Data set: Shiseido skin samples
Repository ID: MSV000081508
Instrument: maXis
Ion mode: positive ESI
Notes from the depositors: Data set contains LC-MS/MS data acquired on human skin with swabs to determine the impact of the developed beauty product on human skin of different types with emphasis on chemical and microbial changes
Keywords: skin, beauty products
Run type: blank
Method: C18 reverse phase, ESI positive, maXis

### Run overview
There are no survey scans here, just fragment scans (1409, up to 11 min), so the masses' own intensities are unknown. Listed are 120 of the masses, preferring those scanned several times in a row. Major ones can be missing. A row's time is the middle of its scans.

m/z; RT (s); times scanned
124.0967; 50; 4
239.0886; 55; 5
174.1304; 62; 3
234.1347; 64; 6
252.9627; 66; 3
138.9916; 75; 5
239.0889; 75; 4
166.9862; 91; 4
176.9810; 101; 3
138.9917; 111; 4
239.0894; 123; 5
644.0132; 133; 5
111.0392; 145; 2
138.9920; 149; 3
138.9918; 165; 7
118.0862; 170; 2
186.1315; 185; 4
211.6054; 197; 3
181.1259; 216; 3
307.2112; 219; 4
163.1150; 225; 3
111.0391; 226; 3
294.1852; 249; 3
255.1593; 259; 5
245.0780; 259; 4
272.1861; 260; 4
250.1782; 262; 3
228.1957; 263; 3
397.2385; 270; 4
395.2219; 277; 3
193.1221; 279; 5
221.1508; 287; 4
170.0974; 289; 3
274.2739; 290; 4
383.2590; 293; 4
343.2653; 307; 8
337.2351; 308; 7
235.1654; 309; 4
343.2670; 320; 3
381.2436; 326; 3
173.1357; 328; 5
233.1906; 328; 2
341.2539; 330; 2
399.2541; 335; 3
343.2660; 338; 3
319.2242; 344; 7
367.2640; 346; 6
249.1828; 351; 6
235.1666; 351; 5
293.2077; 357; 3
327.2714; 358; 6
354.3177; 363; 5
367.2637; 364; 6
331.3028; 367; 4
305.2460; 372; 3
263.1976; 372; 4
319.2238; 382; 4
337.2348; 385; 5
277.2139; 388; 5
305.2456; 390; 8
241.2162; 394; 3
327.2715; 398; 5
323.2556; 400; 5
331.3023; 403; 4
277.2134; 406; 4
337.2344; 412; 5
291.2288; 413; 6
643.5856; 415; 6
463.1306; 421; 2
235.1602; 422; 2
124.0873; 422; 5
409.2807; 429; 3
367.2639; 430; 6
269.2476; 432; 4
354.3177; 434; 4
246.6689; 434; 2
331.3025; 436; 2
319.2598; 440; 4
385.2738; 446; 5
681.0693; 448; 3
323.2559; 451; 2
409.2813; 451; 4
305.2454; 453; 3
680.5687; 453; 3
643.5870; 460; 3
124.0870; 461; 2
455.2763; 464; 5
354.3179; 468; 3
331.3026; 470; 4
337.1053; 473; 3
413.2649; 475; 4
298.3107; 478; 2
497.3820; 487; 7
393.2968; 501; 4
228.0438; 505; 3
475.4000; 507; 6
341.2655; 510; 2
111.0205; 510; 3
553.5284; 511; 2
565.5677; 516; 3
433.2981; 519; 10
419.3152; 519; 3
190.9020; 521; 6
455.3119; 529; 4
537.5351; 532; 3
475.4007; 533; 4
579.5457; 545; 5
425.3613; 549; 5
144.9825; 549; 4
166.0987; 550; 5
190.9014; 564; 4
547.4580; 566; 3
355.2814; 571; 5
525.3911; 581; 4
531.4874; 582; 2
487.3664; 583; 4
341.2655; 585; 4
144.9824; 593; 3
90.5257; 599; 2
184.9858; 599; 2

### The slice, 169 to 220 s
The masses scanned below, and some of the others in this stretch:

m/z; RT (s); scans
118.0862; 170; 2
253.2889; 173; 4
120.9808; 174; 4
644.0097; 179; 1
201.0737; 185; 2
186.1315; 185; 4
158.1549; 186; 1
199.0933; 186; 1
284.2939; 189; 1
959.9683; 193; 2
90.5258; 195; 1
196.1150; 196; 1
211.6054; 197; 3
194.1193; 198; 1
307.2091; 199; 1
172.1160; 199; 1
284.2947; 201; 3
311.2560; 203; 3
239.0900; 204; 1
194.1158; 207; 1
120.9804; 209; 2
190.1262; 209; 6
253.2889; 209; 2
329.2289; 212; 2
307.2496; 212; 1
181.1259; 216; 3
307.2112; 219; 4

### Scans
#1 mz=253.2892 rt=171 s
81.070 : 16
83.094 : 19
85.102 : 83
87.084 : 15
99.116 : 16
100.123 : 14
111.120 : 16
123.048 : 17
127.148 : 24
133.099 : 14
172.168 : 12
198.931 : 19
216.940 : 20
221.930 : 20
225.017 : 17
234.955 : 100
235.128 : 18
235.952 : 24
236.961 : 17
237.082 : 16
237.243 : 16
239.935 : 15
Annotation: Best ion formula, uncertain: C18H37+. Much of the strong signal is not assigned to this ion.

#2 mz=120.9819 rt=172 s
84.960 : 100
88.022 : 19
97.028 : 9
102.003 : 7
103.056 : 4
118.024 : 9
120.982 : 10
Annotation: Likely inorganic or metal-containing ion. A better scan would help confirm this. Estimated probability 0.75.

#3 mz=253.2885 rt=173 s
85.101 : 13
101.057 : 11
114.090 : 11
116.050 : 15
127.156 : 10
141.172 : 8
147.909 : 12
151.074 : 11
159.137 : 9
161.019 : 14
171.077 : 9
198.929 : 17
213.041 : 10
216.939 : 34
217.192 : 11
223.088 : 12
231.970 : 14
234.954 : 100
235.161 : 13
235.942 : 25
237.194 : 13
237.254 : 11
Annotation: Fragments with one fitting formula: 85.101 C6H13+.

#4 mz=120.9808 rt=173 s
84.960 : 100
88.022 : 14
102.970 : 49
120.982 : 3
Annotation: Likely inorganic or metal-containing ion. A better scan would help confirm this. Estimated probability 0.78.

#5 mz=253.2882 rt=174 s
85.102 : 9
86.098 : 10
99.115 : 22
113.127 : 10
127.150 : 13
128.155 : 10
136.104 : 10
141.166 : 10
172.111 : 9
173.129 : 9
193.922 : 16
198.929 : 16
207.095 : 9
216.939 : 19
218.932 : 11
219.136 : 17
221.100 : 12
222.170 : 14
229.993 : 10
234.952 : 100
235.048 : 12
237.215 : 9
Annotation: Fragments with one fitting formula: 127.150 C9H19+, 99.115 C7H15+, 85.102 C6H13+.

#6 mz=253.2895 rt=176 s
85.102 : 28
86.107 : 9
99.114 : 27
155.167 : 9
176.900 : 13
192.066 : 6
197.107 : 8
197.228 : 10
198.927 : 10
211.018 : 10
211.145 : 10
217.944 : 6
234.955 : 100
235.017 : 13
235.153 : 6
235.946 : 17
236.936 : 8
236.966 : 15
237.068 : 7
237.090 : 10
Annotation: Neutral losses: C4H8 to 197.228. Fragments with one fitting formula: 85.102 C6H13+.

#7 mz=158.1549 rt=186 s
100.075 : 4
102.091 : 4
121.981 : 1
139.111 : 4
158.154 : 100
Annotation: Ion C9H20NO+, likely [M+H]+ of C9H19NO; structure open. Estimated probability 0.89.
Peak formulas, by exact mass: 158.154: precursor | 102.091: C5H12NO+ | 100.075: C5H10NO+
Ranked candidates for C9H19NO [M+H]+: 4% N,N-dibutylformamide, CCCCN(C=O)CCCC | 3% N,2,4-trimethylhexanamide, CCC(C)CC(C)C(=O)NC | 3% N-tert-butyl-N-methylbutanamide, CCCC(=O)N(C)C(C)(C)C | 90% not listed

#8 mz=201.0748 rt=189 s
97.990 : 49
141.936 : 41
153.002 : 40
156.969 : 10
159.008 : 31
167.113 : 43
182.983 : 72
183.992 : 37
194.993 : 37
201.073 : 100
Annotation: Likely inorganic or metal-containing ion. A better scan would help confirm this. Estimated probability 0.76.

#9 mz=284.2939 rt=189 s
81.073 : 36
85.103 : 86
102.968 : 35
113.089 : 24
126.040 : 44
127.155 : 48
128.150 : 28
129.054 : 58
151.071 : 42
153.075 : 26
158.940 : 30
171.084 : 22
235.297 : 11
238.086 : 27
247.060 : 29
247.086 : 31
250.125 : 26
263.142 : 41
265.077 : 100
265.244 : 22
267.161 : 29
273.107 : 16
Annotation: Best ion formula, uncertain: C18H38NO+. A better scan would help confirm this. Much of the strong signal is not assigned to this ion.

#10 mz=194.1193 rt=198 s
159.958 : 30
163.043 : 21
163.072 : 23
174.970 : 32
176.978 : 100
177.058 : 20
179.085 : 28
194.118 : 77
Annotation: Likely inorganic or metal-containing ion. A better scan would help confirm this. Estimated probability 0.77.

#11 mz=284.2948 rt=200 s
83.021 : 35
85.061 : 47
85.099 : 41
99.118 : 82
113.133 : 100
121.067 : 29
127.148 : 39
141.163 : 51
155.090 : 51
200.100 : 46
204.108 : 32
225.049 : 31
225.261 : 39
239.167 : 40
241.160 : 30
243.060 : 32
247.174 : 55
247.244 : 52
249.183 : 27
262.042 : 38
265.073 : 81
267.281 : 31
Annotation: Best ion formula, uncertain: C18H38NO+. Much of the strong signal is not assigned to this ion.

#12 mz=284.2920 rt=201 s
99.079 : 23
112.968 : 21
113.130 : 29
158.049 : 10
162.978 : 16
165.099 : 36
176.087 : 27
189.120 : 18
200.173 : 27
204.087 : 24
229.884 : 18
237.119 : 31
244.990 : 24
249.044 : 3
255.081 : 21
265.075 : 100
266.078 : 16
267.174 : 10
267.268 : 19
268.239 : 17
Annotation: Best ion formula, uncertain: C18H38NO+. A better scan would help confirm this. Much of the strong signal is not assigned to this ion.

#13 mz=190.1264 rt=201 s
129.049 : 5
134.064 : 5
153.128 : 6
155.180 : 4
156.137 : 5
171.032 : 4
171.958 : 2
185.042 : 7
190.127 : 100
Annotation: Neutral losses: H2S to 156.137, C4H8 to 134.064.

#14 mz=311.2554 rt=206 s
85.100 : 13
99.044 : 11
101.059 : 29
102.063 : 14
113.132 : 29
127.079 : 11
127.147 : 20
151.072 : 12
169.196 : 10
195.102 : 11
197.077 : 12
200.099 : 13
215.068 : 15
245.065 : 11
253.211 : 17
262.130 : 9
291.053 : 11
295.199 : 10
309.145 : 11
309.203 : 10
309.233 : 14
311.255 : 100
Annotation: Fragments with one fitting formula: 169.196 C12H25+, 127.147 C9H19+, 113.132 C8H17+, 85.100 C6H13+.

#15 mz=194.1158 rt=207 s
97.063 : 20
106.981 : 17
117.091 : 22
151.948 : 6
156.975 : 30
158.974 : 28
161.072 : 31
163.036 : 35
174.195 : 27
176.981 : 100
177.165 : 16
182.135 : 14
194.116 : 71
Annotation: Likely inorganic or metal-containing ion. A better scan would help confirm this. Estimated probability 0.78.

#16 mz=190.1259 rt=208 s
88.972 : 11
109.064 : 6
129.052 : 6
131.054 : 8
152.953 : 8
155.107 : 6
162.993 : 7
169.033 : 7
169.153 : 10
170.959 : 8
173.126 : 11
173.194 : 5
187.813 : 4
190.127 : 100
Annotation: Best ion formula, uncertain: C9H20NOS+. A better scan would help confirm this.

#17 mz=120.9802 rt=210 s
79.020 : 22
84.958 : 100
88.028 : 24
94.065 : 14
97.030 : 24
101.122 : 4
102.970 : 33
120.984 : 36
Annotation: Likely inorganic or metal-containing ion. A better scan would help confirm this. Estimated probability 0.52.

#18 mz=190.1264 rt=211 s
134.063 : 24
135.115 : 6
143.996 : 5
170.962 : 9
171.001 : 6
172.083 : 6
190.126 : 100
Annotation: Best ion formula, uncertain: C9H20NOS+.

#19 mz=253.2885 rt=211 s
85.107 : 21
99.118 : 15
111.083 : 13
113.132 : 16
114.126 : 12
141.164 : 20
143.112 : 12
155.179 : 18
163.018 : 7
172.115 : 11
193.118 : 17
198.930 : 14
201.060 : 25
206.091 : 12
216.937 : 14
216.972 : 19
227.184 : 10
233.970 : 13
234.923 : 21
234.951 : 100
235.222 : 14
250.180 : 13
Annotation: Fragments with one fitting formula: 155.179 C11H23+, 141.164 C10H21+, 113.132 C8H17+, 99.118 C7H15+.

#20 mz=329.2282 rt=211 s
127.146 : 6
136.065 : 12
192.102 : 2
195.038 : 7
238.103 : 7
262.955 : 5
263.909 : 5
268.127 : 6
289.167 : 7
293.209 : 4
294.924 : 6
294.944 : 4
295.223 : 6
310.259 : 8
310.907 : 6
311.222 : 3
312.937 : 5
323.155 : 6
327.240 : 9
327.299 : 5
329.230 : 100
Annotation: Neutral losses: 2 H2O to 293.209. Fragments with one fitting formula: 127.146 C9H19+.

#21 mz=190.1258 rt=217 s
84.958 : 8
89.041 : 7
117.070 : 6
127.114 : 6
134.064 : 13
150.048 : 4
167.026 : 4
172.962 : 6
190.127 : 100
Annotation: Ion C9H20NOS+, likely [M+H]+ of C9H19NOS; structure open.

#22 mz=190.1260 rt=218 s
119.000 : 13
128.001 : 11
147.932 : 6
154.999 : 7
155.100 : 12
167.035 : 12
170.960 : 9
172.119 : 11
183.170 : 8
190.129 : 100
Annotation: Best ion formula, uncertain: C9H20NOS+. A better scan would help confirm this.

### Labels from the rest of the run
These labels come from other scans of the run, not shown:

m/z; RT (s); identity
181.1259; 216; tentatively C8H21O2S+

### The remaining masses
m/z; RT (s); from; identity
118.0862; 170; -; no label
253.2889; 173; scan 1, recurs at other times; tentatively C18H37+ (the spectrum may be mixed) (perhaps background, or a peak's tail)
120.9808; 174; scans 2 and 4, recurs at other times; probably an inorganic or metal-containing ion (perhaps background, or a peak's tail)
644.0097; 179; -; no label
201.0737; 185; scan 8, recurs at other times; probably an inorganic or metal-containing ion (perhaps background, or a peak's tail)
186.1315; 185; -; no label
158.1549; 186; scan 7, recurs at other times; probably C9H19NO [M+H]+ (perhaps background, or a peak's tail)
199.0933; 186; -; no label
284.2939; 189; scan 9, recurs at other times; tentatively C18H38NO+ (the spectrum may be mixed) (perhaps background, or a peak's tail)
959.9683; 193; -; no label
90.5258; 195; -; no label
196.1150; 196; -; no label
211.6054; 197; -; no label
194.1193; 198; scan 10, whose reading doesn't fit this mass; no label
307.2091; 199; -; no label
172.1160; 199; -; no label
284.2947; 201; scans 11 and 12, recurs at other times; tentatively C18H38NO+ (the spectrum may be mixed) (perhaps background, or a peak's tail)
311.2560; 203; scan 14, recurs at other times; no label (perhaps background, or a peak's tail)
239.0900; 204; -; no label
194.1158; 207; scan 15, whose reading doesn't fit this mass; no label
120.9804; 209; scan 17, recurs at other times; probably an inorganic or metal-containing ion (perhaps background, or a peak's tail)
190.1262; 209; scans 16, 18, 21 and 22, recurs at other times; probably C9H19NOS [M+H]+ (perhaps background, or a peak's tail)
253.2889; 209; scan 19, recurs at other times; no label (perhaps background, or a peak's tail)
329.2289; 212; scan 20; no label
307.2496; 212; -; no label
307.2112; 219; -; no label